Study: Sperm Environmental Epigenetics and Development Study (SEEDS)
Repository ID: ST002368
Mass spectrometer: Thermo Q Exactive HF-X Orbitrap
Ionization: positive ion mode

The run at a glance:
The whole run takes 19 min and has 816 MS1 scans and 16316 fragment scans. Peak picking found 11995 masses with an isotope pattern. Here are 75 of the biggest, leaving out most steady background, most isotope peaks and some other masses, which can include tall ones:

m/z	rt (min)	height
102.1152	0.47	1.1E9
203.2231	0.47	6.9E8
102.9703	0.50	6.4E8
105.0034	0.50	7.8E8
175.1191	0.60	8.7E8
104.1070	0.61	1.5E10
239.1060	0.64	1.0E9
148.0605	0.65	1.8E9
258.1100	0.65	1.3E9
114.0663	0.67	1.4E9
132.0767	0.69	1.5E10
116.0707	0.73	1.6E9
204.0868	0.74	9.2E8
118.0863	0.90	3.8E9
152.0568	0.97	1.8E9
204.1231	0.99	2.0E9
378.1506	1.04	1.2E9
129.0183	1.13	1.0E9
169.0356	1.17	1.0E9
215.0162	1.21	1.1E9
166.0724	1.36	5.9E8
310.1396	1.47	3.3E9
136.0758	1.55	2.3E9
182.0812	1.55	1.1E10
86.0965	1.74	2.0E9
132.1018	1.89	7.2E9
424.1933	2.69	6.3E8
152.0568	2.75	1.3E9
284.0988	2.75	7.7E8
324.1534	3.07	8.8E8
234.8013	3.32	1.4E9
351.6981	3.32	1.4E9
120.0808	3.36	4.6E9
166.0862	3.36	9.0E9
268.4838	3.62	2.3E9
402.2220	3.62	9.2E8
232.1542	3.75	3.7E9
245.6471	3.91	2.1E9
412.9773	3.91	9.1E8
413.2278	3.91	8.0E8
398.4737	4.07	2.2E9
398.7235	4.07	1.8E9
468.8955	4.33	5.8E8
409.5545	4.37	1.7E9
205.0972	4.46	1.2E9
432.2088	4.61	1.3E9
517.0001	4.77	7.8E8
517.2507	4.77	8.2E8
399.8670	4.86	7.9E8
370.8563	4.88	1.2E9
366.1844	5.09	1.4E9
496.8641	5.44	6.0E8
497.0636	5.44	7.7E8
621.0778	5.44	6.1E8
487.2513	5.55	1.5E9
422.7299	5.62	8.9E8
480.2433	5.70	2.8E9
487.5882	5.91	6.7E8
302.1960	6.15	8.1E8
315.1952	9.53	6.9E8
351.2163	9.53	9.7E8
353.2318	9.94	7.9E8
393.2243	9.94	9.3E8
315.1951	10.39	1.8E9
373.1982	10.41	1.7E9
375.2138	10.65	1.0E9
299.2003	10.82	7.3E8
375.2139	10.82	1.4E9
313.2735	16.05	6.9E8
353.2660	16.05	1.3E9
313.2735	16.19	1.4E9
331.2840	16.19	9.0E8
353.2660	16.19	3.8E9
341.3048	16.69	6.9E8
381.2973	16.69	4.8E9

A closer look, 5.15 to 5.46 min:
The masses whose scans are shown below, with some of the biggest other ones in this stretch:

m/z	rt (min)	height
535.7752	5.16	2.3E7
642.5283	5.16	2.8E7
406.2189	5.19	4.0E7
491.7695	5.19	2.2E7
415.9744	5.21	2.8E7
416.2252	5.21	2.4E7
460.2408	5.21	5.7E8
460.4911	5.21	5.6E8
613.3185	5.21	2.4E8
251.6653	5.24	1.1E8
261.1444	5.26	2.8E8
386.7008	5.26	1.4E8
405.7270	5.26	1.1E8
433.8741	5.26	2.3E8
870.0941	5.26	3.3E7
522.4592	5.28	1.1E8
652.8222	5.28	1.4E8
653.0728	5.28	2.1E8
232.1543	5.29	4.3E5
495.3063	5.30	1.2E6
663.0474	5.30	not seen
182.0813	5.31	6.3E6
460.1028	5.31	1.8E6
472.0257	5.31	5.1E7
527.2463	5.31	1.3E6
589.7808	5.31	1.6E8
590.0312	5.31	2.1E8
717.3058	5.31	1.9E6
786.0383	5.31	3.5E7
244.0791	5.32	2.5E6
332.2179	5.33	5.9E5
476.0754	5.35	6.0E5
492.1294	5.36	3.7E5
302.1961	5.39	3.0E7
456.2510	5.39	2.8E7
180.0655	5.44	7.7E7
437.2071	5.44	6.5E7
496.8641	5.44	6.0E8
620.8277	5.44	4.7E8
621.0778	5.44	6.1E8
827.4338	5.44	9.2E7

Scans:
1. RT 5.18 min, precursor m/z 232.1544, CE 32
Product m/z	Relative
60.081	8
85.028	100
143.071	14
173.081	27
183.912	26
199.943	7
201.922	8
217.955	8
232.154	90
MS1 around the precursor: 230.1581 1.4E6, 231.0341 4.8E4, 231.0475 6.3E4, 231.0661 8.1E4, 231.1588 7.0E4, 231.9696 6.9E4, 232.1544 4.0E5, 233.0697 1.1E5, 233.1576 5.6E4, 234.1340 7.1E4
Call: Fragments are those of a acylcarnitine. Mass fits CAR 4:0, C11H21NO4, as [M+H]+.
Peak formulas, by exact mass: 60.081 C3H10N+ (C8H12O4 lost) | 85.028 C4H5O2+ (C7H17NO2 lost) | 143.071 C7H11O3+ (C4H11NO lost) | 173.081 C8H13O4+ (C3H9N lost) | 232.154 precursor

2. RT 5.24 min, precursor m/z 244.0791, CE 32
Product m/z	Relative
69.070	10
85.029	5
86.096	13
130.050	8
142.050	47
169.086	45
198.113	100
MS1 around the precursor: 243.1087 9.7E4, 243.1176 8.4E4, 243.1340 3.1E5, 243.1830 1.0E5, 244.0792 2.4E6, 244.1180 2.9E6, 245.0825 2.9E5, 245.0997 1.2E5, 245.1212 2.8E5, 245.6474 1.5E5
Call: The ion is C8H15NNaO6+. This scan alone may not settle the call. The spectrum may be mixed.

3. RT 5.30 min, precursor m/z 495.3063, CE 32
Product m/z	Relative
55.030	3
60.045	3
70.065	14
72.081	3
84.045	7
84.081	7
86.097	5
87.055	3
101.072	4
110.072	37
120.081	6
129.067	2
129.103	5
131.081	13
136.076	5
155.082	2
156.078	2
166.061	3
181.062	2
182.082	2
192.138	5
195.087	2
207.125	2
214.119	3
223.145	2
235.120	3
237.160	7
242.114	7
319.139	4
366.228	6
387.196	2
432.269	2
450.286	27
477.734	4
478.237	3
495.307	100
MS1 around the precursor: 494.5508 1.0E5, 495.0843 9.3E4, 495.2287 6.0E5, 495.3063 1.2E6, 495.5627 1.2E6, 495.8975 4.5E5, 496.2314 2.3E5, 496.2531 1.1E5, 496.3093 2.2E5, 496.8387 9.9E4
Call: Losses from the precursor: CH3NO to 450.286. Low-mass fragments fit 136.076 C8H10NO+, 131.081 C5H11N2O2+, 129.103 C6H13N2O+, 120.081 C8H10N+, 110.072 C5H8N3+, 87.055 C3H7N2O+, 86.097 C5H12N+, 84.081 C5H10N+, 84.045 C4H6NO+, 72.081 C4H10N+, 70.065 C4H8N+, 60.045 C2H6NO+. Commonly read as 120.081 (phenylalanine immonium), 110.072 (histidine immonium), 84.081 (lysine or pipecolate immonium), though other structures fit. The spectrum may be mixed.

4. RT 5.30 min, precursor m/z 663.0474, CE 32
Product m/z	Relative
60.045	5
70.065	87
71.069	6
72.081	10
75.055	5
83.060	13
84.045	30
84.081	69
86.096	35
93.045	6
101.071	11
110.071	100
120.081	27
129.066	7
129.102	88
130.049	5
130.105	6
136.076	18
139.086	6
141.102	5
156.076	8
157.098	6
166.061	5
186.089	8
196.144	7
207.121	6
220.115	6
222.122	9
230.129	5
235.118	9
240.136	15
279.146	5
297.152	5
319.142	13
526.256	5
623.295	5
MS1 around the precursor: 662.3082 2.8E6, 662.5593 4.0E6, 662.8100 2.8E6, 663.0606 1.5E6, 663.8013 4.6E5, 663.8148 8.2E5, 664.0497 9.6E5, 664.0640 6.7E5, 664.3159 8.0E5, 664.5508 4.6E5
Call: Low-mass fragments fit 157.098 C7H13N2O2+, 156.076 C6H10N3O2+, 141.102 C7H13N2O+, 139.086 C7H11N2O+, 136.076 C8H10NO+, 130.049 C5H8NO3+, 129.102 C6H13N2O+, 129.066 C5H9N2O2+, 120.081 C8H10N+, 110.071 C5H8N3+, 101.071 C4H9N2O+, 93.045 C5H5N2+, 86.096 C5H12N+, 84.081 C5H10N+, 84.045 C4H6NO+, 83.060 C4H7N2+, 75.055 C2H7N2O+, 72.081 C4H10N+, 70.065 C4H8N+, 60.045 C2H6NO+. Commonly read as 136.076 (tyrosine immonium), 120.081 (phenylalanine immonium), 110.071 (histidine immonium), though other structures fit.

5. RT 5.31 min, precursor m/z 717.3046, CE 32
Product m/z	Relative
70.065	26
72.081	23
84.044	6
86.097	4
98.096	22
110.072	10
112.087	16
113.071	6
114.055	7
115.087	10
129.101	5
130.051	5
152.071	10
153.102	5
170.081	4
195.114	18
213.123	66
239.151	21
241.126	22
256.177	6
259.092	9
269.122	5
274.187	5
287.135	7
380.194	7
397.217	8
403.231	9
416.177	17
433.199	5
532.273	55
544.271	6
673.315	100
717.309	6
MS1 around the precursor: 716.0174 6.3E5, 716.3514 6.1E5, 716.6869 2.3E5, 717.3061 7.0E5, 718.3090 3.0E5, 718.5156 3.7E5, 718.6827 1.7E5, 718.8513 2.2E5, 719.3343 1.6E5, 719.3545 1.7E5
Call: Losses from the precursor: CO2 to 673.315. Low-mass fragments fit 153.102 C8H13N2O+, 152.071 C8H10NO2+, 115.087 C5H11N2O+, 114.055 C5H8NO2+, 113.071 C5H9N2O+, 112.087 C5H10N3+, 110.072 C5H8N3+, 98.096 C6H12N+, 84.044 C4H6NO+, 72.081 C4H10N+, 70.065 C4H8N+. Commonly read as 70.065 (proline immonium), though other structures fit.

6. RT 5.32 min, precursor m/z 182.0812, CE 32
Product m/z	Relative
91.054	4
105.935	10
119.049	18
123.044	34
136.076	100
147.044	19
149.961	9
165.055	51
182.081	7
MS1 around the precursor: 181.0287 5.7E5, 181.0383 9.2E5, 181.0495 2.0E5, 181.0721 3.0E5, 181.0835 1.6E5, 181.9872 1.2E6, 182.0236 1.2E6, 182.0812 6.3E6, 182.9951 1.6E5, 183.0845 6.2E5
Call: Neutral formula C9H11NO3 ([M+H]+); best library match Tyrosine, SMILES NC(Cc1ccc(O)cc1)C(=O)O.
Peak formulas, by exact mass: 91.054 C7H7+ (C2H5NO3 lost) | 119.049 C8H7O+ (CH5NO2 lost) | 123.044 C7H7O2+ (C2H5NO lost) | 136.076 C8H10NO+ (CH2O2 lost) | 147.044 C9H7O2+ (H2O + NH3 lost) | 165.055 C9H9O3+ (NH3 lost) | 182.081 precursor

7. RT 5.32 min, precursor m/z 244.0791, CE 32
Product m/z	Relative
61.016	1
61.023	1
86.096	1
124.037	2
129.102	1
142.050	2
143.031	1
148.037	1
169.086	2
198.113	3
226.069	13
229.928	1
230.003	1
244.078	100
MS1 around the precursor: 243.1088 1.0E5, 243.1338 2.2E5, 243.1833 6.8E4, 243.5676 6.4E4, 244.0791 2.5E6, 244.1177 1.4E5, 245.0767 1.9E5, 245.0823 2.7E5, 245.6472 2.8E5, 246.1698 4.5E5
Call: Tentatively N-Acetyl-D-Mannosamine, CC(=O)NC(C=O)C(O)C(O)C(O)CO (C8H15NO6, [M+Na]+). Confidence 0.65. Likely class: Organooxygen compounds.
Peak formulas, by exact mass: 86.096 C5H12N+ (C3H3NaO6 lost) | 124.037 C4H7NNaO2+ (C4H8O4 lost) | 142.050 C6H8NO3+ | 143.031 C4H8NaO4+ (C4H7NO2 lost) | 226.069 C8H13NNaO5+ (H2O lost) | 244.078 precursor
Structure candidates for C8H15NO6 [M+Na]+, most likely first: N-Acetyl-D-Mannosamine, CC(=O)NC(C=O)C(O)C(O)C(O)CO (65%) | N-acetylglucosamine, CC(=O)NC1C(O)OC(CO)C(O)C1O (7%) | none of these (28%)

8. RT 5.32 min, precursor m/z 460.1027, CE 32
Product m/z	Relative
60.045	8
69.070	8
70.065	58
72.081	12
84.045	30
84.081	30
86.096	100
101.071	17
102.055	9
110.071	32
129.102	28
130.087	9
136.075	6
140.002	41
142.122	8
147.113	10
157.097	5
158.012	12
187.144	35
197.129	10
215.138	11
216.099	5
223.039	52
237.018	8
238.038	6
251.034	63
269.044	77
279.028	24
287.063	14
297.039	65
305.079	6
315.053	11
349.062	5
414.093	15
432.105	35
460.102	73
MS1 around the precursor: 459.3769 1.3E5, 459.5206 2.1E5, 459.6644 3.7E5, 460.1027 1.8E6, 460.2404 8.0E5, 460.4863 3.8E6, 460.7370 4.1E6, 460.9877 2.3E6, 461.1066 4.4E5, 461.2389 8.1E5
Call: Formula candidates: C17H22N3O10S+ 0.69. If right, neutral C17H21N3O10S, [M+H]+. Assuming C17H22N3O10S+: assigned ions: 315.053 C13H15O7S+, 238.038 C7H12NO6S+, 216.099 C8H14N3O4+, 197.129 C10H17N2O2+, 158.012 C2H8NO5S+, 157.097 C7H13N2O2+, 147.113 C6H15N2O2+, 142.122 C8H16NO+, 140.002 C2H6NO4S+, 136.075 C8H10NO+, 130.087 C6H12NO2+, 129.102 C6H13N2O+, 110.071 C5H8N3+, 102.055 C4H8NO2+, 101.071 C4H9N2O+, 86.096 C5H12N+, 84.081 C5H10N+, 84.045 C4H6NO+, 72.081 C4H10N+, 70.065 C4H8N+, 69.070 C5H9+, 60.045 C2H6NO+. The spectrum may be mixed.

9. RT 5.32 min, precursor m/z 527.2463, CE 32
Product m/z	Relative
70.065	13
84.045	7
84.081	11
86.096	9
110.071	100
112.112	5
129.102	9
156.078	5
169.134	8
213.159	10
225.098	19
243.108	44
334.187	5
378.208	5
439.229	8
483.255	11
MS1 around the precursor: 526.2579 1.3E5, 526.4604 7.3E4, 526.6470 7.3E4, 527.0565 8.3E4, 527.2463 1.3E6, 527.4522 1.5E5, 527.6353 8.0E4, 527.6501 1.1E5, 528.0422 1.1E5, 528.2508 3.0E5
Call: Low-mass fragments fit 169.134 C9H17N2O+, 129.102 C6H13N2O+, 110.071 C5H8N3+, 86.096 C5H12N+, 84.081 C5H10N+, 84.045 C4H6NO+, 70.065 C4H8N+. Commonly read as 110.071 (histidine immonium), though other structures fit. Formula candidates: C22H35N6O9+ 0.09.

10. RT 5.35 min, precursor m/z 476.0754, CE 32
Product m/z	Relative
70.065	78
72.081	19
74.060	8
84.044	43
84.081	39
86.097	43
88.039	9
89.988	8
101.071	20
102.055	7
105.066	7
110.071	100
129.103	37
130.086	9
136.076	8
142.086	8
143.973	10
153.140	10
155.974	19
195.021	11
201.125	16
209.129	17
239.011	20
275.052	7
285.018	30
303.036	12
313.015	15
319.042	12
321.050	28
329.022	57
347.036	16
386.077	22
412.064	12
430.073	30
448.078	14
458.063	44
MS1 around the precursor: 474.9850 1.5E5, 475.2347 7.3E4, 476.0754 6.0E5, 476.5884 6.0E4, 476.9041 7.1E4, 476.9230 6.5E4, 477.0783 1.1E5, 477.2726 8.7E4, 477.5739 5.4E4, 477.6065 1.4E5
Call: Low-mass fragments fit 142.086 C7H12NO2+, 136.076 C8H10NO+, 130.086 C6H12NO2+, 129.103 C6H13N2O+, 110.071 C5H8N3+, 105.066 C3H9N2O2+, 102.055 C4H8NO2+, 101.071 C4H9N2O+, 86.097 C5H12N+, 84.081 C5H10N+, 84.044 C4H6NO+, 74.060 C3H8NO+, 72.081 C4H10N+, 70.065 C4H8N+. Commonly read as 110.071 (histidine immonium), 86.097 (leucine or isoleucine immonium), 84.081 (lysine or pipecolate immonium), though other structures fit.

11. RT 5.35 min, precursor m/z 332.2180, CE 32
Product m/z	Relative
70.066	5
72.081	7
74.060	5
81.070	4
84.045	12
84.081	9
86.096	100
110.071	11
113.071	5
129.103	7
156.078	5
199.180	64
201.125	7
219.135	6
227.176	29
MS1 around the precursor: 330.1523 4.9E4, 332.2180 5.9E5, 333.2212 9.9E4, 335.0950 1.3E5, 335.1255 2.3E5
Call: Likely formula C15H29N3O5 ([M+H]+, ion C15H30N3O5+). Confidence 0.96.
Peak formulas, by exact mass: 70.066 C4H8N+ | 72.081 C4H10N+ | 74.060 C3H8NO+ | 81.070 C6H9+ | 84.045 C4H6NO+ | 84.081 C5H10N+ | 86.096 C5H12N+ | 110.071 C5H8N3+ | 113.071 C5H9N2O+ | 129.103 C6H13N2O+ | 156.078 C6H10N3O2+ (C9H20O3 lost) | 199.180 C11H23N2O+ (C4H7NO4 lost) | 219.135 C9H19N2O4+ (C6H11NO lost) | 227.176 C12H23N2O2+ (C3H7NO3 lost)

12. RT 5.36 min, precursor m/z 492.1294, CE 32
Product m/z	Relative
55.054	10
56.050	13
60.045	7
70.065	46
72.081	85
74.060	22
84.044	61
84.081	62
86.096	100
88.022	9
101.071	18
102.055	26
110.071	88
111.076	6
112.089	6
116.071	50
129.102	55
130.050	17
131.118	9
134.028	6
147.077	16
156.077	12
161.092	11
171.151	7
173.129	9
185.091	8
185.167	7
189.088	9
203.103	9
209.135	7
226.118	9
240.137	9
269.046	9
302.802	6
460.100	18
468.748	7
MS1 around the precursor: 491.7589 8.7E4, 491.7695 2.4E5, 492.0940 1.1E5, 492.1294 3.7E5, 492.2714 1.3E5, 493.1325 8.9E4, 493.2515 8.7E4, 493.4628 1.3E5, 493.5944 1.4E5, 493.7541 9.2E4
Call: Low-mass fragments fit 173.129 C8H17N2O2+, 161.092 C6H13N2O3+, 156.077 C6H10N3O2+, 147.077 C5H11N2O3+, 131.118 C6H15N2O+, 130.050 C5H8NO3+, 129.102 C6H13N2O+, 116.071 C5H10NO2+, 110.071 C5H8N3+, 102.055 C4H8NO2+, 101.071 C4H9N2O+, 86.096 C5H12N+, 84.081 C5H10N+, 84.044 C4H6NO+, 74.060 C3H8NO+, 72.081 C4H10N+, 70.065 C4H8N+, 60.045 C2H6NO+, 56.050 C3H6N+, 55.054 C4H7+. Commonly read as 110.071 (histidine immonium), 86.096 (leucine or isoleucine immonium), 84.081 (lysine or pipecolate immonium), though other structures fit. The spectrum may be mixed.

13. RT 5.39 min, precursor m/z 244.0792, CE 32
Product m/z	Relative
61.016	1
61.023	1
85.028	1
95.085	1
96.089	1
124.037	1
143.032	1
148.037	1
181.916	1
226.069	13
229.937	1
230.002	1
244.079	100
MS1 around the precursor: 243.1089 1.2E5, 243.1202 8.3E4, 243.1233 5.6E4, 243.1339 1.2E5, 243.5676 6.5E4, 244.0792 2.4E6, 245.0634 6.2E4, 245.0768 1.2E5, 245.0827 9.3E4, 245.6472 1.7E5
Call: Tentatively N-Acetyl-D-Mannosamine, CC(=O)NC(C=O)C(O)C(O)C(O)CO (C8H15NO6, [M+Na]+). Confidence 0.67.
Peak formulas, by exact mass: 85.028 C4H5O2+ (C4H10NNaO4 lost) | 95.085 C7H11+ (CH4NNaO6 lost) | 124.037 C4H7NNaO2+ (C4H8O4 lost) | 143.032 C4H8NaO4+ (C4H7NO2 lost) | 226.069 C8H13NNaO5+ (H2O lost) | 244.079 precursor
Structure candidates for C8H15NO6 [M+Na]+, most likely first: N-Acetyl-D-Mannosamine, CC(=O)NC(C=O)C(O)C(O)C(O)CO (67%) | N-acetylglucosamine, CC(=O)NC1C(O)OC(CO)C(O)C1O (7%) | none of these (26%)

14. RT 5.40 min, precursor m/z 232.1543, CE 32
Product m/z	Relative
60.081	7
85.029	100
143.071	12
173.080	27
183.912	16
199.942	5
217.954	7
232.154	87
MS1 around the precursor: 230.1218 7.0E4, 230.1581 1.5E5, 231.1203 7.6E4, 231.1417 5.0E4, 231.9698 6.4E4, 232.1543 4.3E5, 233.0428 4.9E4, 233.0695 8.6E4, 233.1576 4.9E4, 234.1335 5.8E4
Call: Lipid: CAR 4:0 (C11H21NO4, [M+H]+).
Peak formulas, by exact mass: 60.081 C3H10N+ (C8H12O4 lost) | 85.029 C4H5O2+ (C7H17NO2 lost) | 143.071 C7H11O3+ (C4H11NO lost) | 173.080 C8H13O4+ (C3H9N lost) | 232.154 precursor

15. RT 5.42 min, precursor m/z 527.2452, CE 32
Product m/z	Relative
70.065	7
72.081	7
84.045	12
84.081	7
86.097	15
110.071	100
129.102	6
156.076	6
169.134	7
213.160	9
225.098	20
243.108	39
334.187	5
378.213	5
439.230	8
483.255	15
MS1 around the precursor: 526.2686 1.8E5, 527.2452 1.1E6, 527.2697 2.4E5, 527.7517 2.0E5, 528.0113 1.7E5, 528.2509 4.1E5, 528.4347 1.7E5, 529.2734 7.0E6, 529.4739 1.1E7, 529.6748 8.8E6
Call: Losses from the precursor: CO2 to 483.255. Low-mass fragments fit 169.134 C9H17N2O+, 156.076 C6H10N3O2+, 129.102 C6H13N2O+, 110.071 C5H8N3+, 86.097 C5H12N+, 84.081 C5H10N+, 84.045 C4H6NO+, 72.081 C4H10N+, 70.065 C4H8N+. Commonly read as 110.071 (histidine immonium), 86.097 (leucine or isoleucine immonium), though other structures fit.

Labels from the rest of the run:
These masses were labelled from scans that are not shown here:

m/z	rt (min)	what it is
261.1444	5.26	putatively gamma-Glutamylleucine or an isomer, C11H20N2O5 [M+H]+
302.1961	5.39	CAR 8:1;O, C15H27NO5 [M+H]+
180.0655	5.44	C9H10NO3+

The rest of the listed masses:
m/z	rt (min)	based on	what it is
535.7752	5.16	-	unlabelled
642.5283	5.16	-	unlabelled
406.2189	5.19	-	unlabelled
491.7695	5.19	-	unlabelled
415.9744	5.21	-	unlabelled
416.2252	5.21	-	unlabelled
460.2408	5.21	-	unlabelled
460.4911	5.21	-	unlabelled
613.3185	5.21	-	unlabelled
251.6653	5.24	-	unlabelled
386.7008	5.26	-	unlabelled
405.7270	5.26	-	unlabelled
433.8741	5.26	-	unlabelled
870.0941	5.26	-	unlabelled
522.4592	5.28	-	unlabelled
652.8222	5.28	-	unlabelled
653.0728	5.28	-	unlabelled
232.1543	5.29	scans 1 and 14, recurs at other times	CAR 4:0, C11H21NO4 [M+H]+ (perhaps background, or a peak's tail)
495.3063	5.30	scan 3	unlabelled
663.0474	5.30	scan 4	unlabelled
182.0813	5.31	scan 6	putatively Tyrosine, C9H11NO3 [M+H]+
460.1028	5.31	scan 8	unlabelled
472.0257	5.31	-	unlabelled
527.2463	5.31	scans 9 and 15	unlabelled
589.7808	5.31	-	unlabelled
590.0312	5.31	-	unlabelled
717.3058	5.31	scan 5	unlabelled
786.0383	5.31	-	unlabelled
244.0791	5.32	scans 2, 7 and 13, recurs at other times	tentatively N-Acetyl-D-Mannosamine, C8H15NO6 [M+Na]+ (perhaps background, or a peak's tail)
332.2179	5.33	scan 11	probably C15H29N3O5 [M+H]+
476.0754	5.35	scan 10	unlabelled
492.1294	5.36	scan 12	unlabelled
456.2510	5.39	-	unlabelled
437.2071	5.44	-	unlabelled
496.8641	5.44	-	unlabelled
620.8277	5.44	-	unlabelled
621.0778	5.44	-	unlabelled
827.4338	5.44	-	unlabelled